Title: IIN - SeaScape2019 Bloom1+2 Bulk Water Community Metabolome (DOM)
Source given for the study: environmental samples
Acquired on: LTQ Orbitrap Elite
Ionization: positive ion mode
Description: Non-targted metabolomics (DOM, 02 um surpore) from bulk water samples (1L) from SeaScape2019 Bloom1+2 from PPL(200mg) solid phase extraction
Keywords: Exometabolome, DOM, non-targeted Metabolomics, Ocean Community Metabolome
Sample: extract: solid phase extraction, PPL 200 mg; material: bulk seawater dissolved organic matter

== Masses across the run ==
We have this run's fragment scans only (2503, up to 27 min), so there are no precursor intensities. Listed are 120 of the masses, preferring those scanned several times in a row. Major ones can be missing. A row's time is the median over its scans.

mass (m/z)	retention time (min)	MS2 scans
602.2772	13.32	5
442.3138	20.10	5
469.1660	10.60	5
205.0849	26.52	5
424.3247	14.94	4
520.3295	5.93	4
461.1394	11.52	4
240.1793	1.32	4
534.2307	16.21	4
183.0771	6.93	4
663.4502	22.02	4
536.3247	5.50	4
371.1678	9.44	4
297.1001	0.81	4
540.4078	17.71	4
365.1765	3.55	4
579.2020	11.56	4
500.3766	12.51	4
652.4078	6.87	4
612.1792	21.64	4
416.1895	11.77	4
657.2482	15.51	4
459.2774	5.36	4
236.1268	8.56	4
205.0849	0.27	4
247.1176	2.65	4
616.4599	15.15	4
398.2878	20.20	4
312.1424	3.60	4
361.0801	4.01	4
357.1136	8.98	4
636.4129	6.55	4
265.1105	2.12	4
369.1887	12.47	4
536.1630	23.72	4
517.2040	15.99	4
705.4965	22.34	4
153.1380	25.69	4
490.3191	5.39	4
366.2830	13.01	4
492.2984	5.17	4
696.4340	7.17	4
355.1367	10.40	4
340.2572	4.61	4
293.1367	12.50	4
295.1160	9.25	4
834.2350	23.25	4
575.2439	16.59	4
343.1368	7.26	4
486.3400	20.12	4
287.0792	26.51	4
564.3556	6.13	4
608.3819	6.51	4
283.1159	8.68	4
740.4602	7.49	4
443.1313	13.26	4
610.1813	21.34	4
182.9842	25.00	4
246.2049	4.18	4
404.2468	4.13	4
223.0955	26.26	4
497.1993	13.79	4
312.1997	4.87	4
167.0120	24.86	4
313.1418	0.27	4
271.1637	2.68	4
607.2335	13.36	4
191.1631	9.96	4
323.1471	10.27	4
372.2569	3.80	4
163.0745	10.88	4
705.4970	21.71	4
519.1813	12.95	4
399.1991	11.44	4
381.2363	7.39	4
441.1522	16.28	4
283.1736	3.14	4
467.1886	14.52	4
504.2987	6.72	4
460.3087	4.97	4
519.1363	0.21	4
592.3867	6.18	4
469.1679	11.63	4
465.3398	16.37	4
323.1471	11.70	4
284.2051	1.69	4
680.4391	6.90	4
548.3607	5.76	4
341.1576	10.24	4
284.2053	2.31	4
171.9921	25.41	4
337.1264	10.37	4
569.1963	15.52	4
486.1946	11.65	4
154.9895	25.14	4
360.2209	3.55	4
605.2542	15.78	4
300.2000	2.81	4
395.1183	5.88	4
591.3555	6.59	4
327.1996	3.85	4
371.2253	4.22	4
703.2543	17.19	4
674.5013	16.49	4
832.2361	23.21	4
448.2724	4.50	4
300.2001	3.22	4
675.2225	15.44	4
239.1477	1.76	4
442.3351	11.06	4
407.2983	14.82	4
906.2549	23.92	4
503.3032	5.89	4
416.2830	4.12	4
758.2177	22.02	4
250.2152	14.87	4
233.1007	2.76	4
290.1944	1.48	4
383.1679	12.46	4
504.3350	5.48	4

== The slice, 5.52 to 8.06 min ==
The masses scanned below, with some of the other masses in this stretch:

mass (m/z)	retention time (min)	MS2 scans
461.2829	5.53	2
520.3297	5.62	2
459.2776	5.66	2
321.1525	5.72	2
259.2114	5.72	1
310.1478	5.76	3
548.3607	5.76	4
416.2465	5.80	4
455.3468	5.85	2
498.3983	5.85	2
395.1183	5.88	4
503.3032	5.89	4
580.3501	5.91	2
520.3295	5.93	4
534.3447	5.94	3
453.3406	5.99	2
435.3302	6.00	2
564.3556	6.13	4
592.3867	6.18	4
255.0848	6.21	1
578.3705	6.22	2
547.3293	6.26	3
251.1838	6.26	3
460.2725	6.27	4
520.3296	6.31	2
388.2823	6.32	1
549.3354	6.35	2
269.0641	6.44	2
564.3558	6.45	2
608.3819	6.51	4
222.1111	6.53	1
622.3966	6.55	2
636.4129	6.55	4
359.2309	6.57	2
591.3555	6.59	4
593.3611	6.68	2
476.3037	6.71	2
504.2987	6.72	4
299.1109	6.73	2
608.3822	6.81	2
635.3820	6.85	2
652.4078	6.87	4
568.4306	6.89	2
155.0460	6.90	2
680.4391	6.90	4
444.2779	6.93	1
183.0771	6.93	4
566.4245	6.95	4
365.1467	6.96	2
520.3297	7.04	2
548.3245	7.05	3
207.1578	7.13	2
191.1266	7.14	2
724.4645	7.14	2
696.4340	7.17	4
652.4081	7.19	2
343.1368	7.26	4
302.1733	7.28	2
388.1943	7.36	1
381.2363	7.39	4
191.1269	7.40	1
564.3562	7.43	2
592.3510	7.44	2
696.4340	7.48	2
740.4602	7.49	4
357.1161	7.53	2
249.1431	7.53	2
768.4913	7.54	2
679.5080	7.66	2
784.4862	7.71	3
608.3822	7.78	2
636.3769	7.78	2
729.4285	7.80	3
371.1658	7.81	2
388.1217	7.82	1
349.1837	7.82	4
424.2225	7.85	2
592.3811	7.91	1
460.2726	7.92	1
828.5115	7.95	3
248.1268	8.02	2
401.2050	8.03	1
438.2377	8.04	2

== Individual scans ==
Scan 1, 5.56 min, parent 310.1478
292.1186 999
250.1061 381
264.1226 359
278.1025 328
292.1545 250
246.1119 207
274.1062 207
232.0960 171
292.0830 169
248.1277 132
Ion formula C12H24NO8+; adduct and structure open. This scan alone may not settle the call.

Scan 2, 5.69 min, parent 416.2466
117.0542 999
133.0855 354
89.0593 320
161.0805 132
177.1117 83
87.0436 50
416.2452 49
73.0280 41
[M+NH4]+ of C17H34O10; a weak lead is COC(=O)COCCOCCOCCOCCOCCOCCOCCO or something close to it. Confidence 0.52.
Possible structures for C17H34O10 [M+NH4]+ (probability): COC(=O)COCCOCCOCCOCCOCCOCCOCCO, p=0.38; none of these, p=0.62

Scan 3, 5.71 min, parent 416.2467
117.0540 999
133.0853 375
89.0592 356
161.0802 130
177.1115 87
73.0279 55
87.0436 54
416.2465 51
[M+NH4]+ of C17H34O10; a weak lead is COC(=O)COCCOCCOCCOCCOCCOCCOCCO or something close to it. Confidence 0.52. Likely class: Carboxylic acids and derivatives.
Possible structures for C17H34O10 [M+NH4]+ (probability): COC(=O)COCCOCCOCCOCCOCCOCCOCCO, p=0.38; none of these, p=0.62

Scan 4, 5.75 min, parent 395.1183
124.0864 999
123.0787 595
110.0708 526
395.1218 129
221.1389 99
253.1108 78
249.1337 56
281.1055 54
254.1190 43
Tentative formulas, best first: C17H23N4O3S2+, score 0.50. Top candidate: [M+H]+ of C17H22N4O3S2. Low-mass fragments fit 124.0864 C6H10N3+, 110.0708 C5H8N3+. Possible markers: 110.0708 (histidine immonium).

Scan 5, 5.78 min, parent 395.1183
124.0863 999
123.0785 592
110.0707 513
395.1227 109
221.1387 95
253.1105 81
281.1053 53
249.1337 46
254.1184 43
Tentative formulas, best first: C17H23N4O3S2+, score 0.45. Low-mass fragments fit 124.0863 C6H10N3+, 110.0707 C5H8N3+. Possible markers: 110.0707 (histidine immonium).

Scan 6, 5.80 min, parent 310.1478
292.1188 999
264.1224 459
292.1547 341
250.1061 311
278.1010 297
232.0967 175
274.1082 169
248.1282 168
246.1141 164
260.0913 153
Ion formula C12H24NO8+; adduct and structure open. This scan alone may not settle the call.

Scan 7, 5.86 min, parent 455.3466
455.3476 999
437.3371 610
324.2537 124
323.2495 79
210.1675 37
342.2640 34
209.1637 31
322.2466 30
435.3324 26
Tentative formulas, best first: C25H47N2O5+, score 0.56. Top candidate: [M+H]+ of C25H46N2O5. Precursor loses H2O to 437.3371.

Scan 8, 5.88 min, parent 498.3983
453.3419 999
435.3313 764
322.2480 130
Precursor loses C2H7N to 453.3419.

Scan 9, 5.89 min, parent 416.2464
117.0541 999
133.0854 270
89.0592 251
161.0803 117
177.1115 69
[M+NH4]+ of C17H34O10, probably COC(=O)COCCOCCOCCOCCOCCOCCOCCO. Confidence 0.70. Likely class: Carboxylic acids and derivatives.
Possible structures for C17H34O10 [M+NH4]+ (probability): COC(=O)COCCOCCOCCOCCOCCOCCOCCO, p=0.70; O=C(O)CCOCCOCCOCCOCCOCCOCCOCCO, p=0.04; none of these, p=0.26

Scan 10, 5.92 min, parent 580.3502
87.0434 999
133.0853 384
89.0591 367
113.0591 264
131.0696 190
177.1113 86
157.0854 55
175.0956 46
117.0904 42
Tentative composition C24H54NO14+. Confidence 0.66.
Possible structures for C24H50O14 [M+NH4]+ (probability): OCCOCCOCCOCCOCCOCCOCCOCCOCCOCCOCCOCCOO, p=0.20; OCCOCCOCCOCCOCCOCCOOCCOCCOCCOCCOCCOCCO, p=0.04; none of these, p=0.76

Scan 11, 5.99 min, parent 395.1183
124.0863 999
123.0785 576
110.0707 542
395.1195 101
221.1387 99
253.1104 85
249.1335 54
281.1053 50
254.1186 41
Tentative formulas, best first: C17H23N4O3S2+, score 0.60. Top candidate: [M+H]+ of C17H22N4O3S2. Low-mass fragments fit 124.0863 C6H10N3+, 110.0707 C5H8N3+. Possible markers: 110.0707 (histidine immonium).

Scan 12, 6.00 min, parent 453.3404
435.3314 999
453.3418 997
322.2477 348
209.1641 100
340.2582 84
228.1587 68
[M+H]+ of C24H44N4O4; best candidate, uncertain: O=C1CCCCCNC(=O)CCCCCNC(=O)CCCCCNC(=O)CCCCCN1. Confidence 0.64.
Possible structures for C24H44N4O4 [M+H]+ (probability): O=C1CCCCCNC(=O)CCCCCNC(=O)CCCCCNC(=O)CCCCCN1, p=0.64; none of these, p=0.36

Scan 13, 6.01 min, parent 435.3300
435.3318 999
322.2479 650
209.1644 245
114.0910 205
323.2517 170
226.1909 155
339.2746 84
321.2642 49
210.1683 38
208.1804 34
Tentative composition C24H43N4O3+. Confidence 0.57.

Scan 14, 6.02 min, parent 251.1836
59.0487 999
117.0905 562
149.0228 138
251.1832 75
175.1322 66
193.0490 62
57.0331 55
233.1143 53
[M+H]+ of C12H26O5; best candidate, uncertain: Tetrapropylene glycol, CC(O)COC(C)COC(C)COC(C)CO. Confidence 0.53.
Possible structures for C12H26O5 [M+H]+ (probability): Tetrapropylene glycol, CC(O)COC(C)COC(C)COC(C)CO, p=0.53; CC(O)COCC(C)OC(C)COCC(C)O, p=0.07; 1-[2-[2-(2-hydroxypropoxy)propoxy]propoxy]propan-2-ol, CC(O)COCC(C)OCC(C)OCC(C)O, p=0.06; 3-[3-[3-(3-hydroxypropoxy)propoxy]propoxy]propan-1-ol, OCCCOCCCOCCCOCCCO, p=0.04; none of these, p=0.30

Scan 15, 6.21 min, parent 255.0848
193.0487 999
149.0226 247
Likely formula C12H14O6 ([M+H]+, ion C12H15O6+). Confidence 0.97.
Possible structures for C12H14O6 [M+H]+ (probability): Bis(2-Hydroxyethyl) terephthalate, O=C(OCCO)c1ccc(C(=O)OCCO)cc1, p=0.09; bis(2-hydroxyethyl) benzene-1,2-dicarboxylate, O=C(OCCO)c1ccccc1C(=O)OCCO, p=0.09; none of these, p=0.82

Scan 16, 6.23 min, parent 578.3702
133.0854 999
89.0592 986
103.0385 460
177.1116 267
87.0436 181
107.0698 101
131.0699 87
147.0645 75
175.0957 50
Likely formula C25H52O13 ([M+NH4]+, ion C25H56NO13+). Confidence 0.99. Likely class: Organooxygen compounds.
Possible structures for C25H52O13 [M+NH4]+ (probability): COCCOCCOCCOCCOCCOCCOCCOCCOCCOCCOCCOCCO, p=0.49; CC(O)COCCOCCOCCOCCOCCOCCOCCOCCOCCOCCOCCO, p=0.03; none of these, p=0.48

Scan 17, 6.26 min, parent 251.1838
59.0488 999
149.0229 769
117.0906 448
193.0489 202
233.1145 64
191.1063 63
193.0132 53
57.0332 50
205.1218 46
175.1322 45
Likely formula C12H26O5 ([M+H]+, ion C12H27O5+). Confidence 0.95.
Possible structures for C12H26O5 [M+H]+ (probability): Tetrapropylene glycol, CC(O)COC(C)COC(C)COC(C)CO, p=0.48; CC(O)COCC(C)OC(C)COCC(C)O, p=0.07; CC(O)COC(C)COCC(C)OCC(C)O, p=0.04; 1-[2-[2-(2-hydroxypropoxy)propoxy]propoxy]propan-2-ol, CC(O)COCC(C)OCC(C)OCC(C)O, p=0.04; none of these, p=0.37

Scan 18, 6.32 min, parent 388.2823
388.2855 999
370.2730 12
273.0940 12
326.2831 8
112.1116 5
Ion formula C24H38NO3+; adduct and structure open. Confidence 0.99.

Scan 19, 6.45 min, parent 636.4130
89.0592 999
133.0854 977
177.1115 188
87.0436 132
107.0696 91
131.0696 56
Likely formula C28H58O14 ([M+NH4]+, ion C28H62NO14+). Confidence 0.94. Likely class: Organooxygen compounds.
Possible structures for C28H58O14 [M+NH4]+ (probability): CCOCCOCCOCCOCCOCCOCCOCCOCCOCCOCCOCCOCCOCCO, p=0.19; OCCOCCOCCOCCOCCOCCOCCCCOCCOCCOCCOCCOCCOCCO (in silico), p=0.13; none of these, p=0.68

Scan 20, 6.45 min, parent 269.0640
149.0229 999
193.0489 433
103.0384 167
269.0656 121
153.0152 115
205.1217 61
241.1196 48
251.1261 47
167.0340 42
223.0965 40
Likely formula C12H12O7 ([M+H]+, ion C12H13O7+). Confidence 0.92.

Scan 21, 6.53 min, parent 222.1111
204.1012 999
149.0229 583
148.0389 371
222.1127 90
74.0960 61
Likely formula C12H15NO3 ([M+H]+, ion C12H16NO3+). Confidence 1.00.
Possible structures for C12H15NO3 [M+H]+ (probability): 2-(butylcarbamoyl)benzoic acid, CCCCNC(=O)c1ccccc1C(=O)O, p=0.12; 2-(2-methylpropylcarbamoyl)benzoic acid, CC(C)CNC(=O)c1ccccc1C(=O)O, p=0.09; none of these, p=0.79

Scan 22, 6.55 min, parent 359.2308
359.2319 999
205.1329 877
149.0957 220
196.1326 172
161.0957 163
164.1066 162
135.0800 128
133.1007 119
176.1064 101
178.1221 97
Ion formula C21H31N2O3+; adduct and structure open. Confidence 0.93.

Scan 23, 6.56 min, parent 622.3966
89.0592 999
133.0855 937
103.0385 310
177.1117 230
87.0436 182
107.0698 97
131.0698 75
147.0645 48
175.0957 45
Likely formula C27H56O14 ([M+NH4]+, ion C27H60NO14+). Confidence 0.93.

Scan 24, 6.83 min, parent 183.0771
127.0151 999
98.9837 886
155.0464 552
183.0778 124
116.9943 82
Best structure, with high confidence: Triethyl phosphate, CCOP(=O)(OCC)OCC (C6H15O4P, [M+H]+). Confidence 0.97.
Possible structures for C6H15O4P [M+H]+ (probability): Triethyl phosphate, CCOP(=O)(OCC)OCC, p=0.97; none of these, p=0.03

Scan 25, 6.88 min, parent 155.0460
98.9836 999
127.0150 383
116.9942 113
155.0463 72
Ion formula C4H12O4P+; adduct and structure open. Possibly formed in the source. Confidence 1.00.

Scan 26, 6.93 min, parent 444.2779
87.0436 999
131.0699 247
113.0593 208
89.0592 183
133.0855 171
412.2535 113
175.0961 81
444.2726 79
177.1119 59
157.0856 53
Likely formula C19H38O10 ([M+NH4]+, ion C19H42NO10+). Confidence 0.91. Likely class: Organooxygen compounds.

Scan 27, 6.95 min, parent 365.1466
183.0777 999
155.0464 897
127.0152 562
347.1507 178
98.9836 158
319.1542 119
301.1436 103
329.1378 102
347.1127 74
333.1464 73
Elutes with scan 24, and together they fit one molecule, C6H15O4P, as [M+H]+ there and [2M+H]+ here. [2M+H]+ of C6H15O4P, probably Triethyl phosphate, CCOP(=O)(OCC)OCC. This ion alone may not settle the call. Confidence 0.82.

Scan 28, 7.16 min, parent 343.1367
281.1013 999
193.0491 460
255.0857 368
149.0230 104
Likely formula C16H22O8 ([M+H]+, ion C16H23O8+). Confidence 1.00. Likely class: Benzene and substituted derivatives.
Possible structures for C16H22O8 [M+H]+ (probability): bis[2-(2-hydroxyethoxy)ethyl] benzene-1,3-dicarboxylate, O=C(OCCOCCO)c1cccc(C(=O)OCCOCCO)c1, p=0.11; bis[2-(2-hydroxyethoxy)ethyl] benzene-1,4-dicarboxylate, O=C(OCCOCCO)c1ccc(C(=O)OCCOCCO)cc1, p=0.10; none of these, p=0.79

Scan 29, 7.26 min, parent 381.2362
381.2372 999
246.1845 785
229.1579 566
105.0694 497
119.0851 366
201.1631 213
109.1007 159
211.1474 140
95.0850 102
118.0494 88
Best formula C20H32N2O5 as [M+H]+; not identified further.

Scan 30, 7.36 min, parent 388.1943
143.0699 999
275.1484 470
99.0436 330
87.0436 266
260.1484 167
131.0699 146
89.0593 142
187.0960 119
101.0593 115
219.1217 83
Likely formula C18H26O8 ([M+NH4]+, ion C18H30NO8+). Confidence 0.82.

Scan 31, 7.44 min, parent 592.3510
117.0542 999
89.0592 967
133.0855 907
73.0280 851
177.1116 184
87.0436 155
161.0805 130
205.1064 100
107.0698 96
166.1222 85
Likely formula C25H50O14 ([M+NH4]+, ion C25H54NO14+). Confidence 0.96.
Possible structures for C25H50O14 [M+NH4]+ (probability): O=COCCOCCOCCOCCOCCOCCOCCOCCOCCOCCOCCOCCO (in silico), p=0.19; COC(=O)COCCOCCOCCOCCOCCOCCOCCOCCOCCOCCOCCO, p=0.05; O=C(O)CCOCCOCCOCCOCCOCCOCCOCCOCCOCCOCCOCCO, p=0.04; none of these, p=0.72

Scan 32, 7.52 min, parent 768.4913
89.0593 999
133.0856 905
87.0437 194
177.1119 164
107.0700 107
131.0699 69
Likely formula C34H70O17 ([M+NH4]+, ion C34H74NO17+). Confidence 0.90. Likely class: Organooxygen compounds.
Possible structures for C34H70O17 [M+NH4]+ (probability): CCC(CO)(COCCOCCOCCOCCOCCOCCOCCO)COCCOCCOCCOCCOCCOCCOCCO (in silico), p=0.07; CCC(COCCOCCOCCOCCO)(COCCOCCOCCOCCOCCO)COCCOCCOCCOCCOCCO (in silico), p=0.04; none of these, p=0.89

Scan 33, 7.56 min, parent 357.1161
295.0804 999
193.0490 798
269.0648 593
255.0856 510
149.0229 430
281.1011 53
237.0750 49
Likely formula C16H20O9 ([M+H]+, ion C16H21O9+). Confidence 0.98.

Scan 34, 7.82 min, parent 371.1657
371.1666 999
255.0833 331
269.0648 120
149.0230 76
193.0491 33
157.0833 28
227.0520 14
Likely formula C16H28O8 ([M+Na]+, ion C16H28NaO8+). Confidence 1.00.
Possible structures for C16H28O8 [M+Na]+ (probability): bis[2-(2-ethoxyethoxy)ethyl] (E)-but-2-enedioate, CCOCCOCCOC(=O)C=CC(=O)OCCOCCOCC, p=0.11; bis(2,2-diethoxyethyl) (Z)-but-2-enedioate, CCOC(COC(=O)C=CC(=O)OCC(OCC)OCC)OCC, p=0.08; CCC(CO)(CO)COC(=O)C=CC(=O)OCC(CC)(CO)CO (in silico), p=0.06; bis[3-(3-hydroxypropoxy)propyl] (E)-but-2-enedioate, O=C(C=CC(=O)OCCCOCCCO)OCCCOCCCO, p=0.05; bis(1,3-dimethoxy-2-methylpropan-2-yl) (Z)-but-2-enedioate, COCC(C)(COC)OC(=O)C=CC(=O)OC(C)(COC)COC, p=0.03; none of these, p=0.67

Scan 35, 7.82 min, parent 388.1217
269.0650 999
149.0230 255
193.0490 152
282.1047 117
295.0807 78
Likely formula C16H18O10 ([M+NH4]+, ion C16H22NO10+). Confidence 0.96.

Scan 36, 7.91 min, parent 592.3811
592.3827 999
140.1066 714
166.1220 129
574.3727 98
Formula only (level 4): C33H53NO8, [M+H]+.

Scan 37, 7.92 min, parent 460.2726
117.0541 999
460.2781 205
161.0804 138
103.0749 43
Likely formula C19H38O11 ([M+NH4]+, ion C19H42NO11+). Confidence 0.99.
Possible structures for C19H38O11 [M+NH4]+ (probability): COC(=O)COCCOCCOCCOCCOCCOCCOCCOCCO, p=0.17; O=C(O)CCOCCOCCOCCOCCOCCOCCOCCOCCO, p=0.06; none of these, p=0.77

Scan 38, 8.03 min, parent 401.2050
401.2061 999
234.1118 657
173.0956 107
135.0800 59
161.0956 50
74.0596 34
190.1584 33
Likely formula C22H28N2O5 ([M+H]+, ion C22H29N2O5+). Confidence 0.87.
Possible structures for C22H28N2O5 [M+H]+ (probability): CC(Cc1ccc(OCC2CNC(=O)O2)cc1)NCC(O)COc1ccccc1 (in silico), p=0.20; none of these, p=0.80

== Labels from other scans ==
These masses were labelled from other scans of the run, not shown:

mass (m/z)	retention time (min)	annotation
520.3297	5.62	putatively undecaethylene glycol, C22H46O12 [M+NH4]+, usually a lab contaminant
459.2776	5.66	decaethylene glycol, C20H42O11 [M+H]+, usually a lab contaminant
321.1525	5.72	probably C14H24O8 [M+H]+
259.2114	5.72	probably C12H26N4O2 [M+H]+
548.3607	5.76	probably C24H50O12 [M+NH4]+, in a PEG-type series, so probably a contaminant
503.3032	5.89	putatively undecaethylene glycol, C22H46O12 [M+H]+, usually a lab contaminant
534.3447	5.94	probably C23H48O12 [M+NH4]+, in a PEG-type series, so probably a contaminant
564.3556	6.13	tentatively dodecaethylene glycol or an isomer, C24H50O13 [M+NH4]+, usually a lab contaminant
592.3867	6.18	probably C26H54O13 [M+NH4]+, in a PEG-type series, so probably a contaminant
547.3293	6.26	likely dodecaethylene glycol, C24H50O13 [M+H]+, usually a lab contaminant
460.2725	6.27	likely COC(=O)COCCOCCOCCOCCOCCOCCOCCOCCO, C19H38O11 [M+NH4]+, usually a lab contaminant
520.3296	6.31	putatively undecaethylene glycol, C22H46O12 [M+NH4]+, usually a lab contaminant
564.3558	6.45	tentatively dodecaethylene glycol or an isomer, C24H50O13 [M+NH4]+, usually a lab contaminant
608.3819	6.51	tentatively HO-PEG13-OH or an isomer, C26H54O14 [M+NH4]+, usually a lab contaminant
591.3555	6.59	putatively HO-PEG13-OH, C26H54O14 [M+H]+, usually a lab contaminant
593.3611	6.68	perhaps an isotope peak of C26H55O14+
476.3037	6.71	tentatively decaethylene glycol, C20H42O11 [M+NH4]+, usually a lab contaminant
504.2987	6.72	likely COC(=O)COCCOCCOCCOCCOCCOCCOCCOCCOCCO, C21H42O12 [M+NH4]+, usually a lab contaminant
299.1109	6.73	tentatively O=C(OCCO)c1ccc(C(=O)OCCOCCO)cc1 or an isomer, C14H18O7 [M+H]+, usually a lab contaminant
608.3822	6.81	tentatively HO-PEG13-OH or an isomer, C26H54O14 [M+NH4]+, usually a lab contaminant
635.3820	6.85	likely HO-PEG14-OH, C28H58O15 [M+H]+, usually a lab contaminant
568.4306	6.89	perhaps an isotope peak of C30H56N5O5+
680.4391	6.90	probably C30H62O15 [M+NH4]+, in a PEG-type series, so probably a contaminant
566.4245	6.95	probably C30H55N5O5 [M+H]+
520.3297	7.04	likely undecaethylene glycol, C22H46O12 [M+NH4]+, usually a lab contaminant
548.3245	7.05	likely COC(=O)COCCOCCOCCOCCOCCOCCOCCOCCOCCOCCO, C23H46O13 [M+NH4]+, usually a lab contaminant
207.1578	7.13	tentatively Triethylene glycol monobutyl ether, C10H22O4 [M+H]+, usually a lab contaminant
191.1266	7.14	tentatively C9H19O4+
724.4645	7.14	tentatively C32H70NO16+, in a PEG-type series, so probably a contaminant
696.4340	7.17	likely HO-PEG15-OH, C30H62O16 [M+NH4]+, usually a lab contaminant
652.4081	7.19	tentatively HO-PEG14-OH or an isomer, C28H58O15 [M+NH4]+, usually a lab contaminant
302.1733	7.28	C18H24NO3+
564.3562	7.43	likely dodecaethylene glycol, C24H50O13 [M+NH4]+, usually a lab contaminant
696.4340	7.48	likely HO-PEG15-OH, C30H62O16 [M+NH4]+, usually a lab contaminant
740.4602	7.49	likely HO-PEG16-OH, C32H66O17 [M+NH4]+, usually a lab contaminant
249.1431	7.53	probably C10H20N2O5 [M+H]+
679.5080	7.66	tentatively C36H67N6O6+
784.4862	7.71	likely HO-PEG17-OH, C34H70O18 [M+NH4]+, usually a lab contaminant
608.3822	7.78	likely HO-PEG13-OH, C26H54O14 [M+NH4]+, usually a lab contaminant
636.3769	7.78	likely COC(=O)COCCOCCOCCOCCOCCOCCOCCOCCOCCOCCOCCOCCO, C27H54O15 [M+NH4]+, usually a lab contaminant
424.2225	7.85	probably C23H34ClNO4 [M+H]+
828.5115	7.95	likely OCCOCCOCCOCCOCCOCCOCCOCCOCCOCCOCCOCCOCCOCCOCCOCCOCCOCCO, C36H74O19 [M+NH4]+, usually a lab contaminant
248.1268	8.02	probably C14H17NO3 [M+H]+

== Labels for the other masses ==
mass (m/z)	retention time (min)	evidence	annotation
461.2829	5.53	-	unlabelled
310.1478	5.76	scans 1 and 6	probably C12H24NO8+
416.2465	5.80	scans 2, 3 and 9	likely COC(=O)COCCOCCOCCOCCOCCOCCOCCO, C17H34O10 [M+NH4]+, usually a lab contaminant
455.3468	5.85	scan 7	unlabelled
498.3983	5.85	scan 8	unlabelled
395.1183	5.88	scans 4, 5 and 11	unlabelled
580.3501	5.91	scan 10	tentatively C24H54NO14+, in a PEG-type series, so probably a contaminant
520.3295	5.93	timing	probably [M+NH4]+ of the molecule that gives 503.3032 (putatively undecaethylene glycol), usually a lab contaminant
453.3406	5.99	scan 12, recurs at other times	tentatively O=C1CCCCCNC(=O)CCCCCNC(=O)CCCCCNC(=O)CCCCCN1, C24H44N4O4 [M+H]+, usually a lab contaminant (perhaps background, or a peak's tail)
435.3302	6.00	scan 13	tentatively C24H43N4O3+
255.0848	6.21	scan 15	probably C12H14O6 [M+H]+
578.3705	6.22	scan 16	probably C25H52O13 [M+NH4]+, in a PEG-type series, so probably a contaminant
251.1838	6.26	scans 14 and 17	tentatively Tetrapropylene glycol, C12H26O5 [M+H]+, usually a lab contaminant
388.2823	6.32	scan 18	C24H38NO3+
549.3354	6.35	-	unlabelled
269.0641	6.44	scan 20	probably C12H12O7 [M+H]+
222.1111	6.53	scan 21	probably C12H15NO3 [M+H]+
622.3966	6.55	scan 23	probably C27H56O14 [M+NH4]+, in a PEG-type series, so probably a contaminant
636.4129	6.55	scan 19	probably C28H58O14 [M+NH4]+, in a PEG-type series, so probably a contaminant
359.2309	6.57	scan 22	C21H31N2O3+
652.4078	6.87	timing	probably [M+NH4]+ of the molecule that gives 635.3820 (likely HO-PEG14-OH), usually a lab contaminant
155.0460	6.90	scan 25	C4H12O4P+
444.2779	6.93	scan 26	probably C19H38O10 [M+NH4]+
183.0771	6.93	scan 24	Triethyl phosphate, C6H15O4P [M+H]+, usually a lab contaminant
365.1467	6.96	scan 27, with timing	probably [2M+H]+ of the molecule that gives 183.0771 (Triethyl phosphate), usually a lab contaminant
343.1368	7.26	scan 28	probably C16H22O8 [M+H]+
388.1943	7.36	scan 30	probably C18H26O8 [M+NH4]+
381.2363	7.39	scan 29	probably C20H32N2O5 [M+H]+
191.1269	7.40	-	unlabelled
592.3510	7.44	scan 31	probably C25H50O14 [M+NH4]+, in a PEG-type series, so probably a contaminant
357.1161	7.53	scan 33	probably C16H20O9 [M+H]+
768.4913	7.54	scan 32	probably C34H70O17 [M+NH4]+, in a PEG-type series, so probably a contaminant
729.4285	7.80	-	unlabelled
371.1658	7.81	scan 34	probably C16H28O8 [M+Na]+
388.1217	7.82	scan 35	probably C16H18O10 [M+NH4]+
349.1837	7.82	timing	probably [M+H]+ of the molecule that gives 371.1658 (C16H28O8)
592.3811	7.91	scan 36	probably C33H53NO8 [M+H]+
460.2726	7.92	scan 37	probably C19H38O11 [M+NH4]+
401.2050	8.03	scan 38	probably C22H28N2O5 [M+H]+
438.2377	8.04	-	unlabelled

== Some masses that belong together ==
- At 5.89 min, 2 masses probably come from one molecule, putatively undecaethylene glycol (C22H46O12), usually a lab contaminant: 503.3032 [M+H]+ and 520.3295 [M+NH4]+.
- At 6.85 min, 2 masses probably come from one molecule, likely HO-PEG14-OH (C28H58O15), usually a lab contaminant: 635.3820 [M+H]+ and 652.4078 [M+NH4]+.
- At 6.93 min, 2 masses probably come from one molecule, Triethyl phosphate (C6H15O4P), usually a lab contaminant: 183.0771 [M+H]+ and 365.1467 [2M+H]+.
- At 7.81 min, 2 masses probably come from one molecule, C16H28O8: 371.1658 [M+Na]+ and 349.1837 [M+H]+.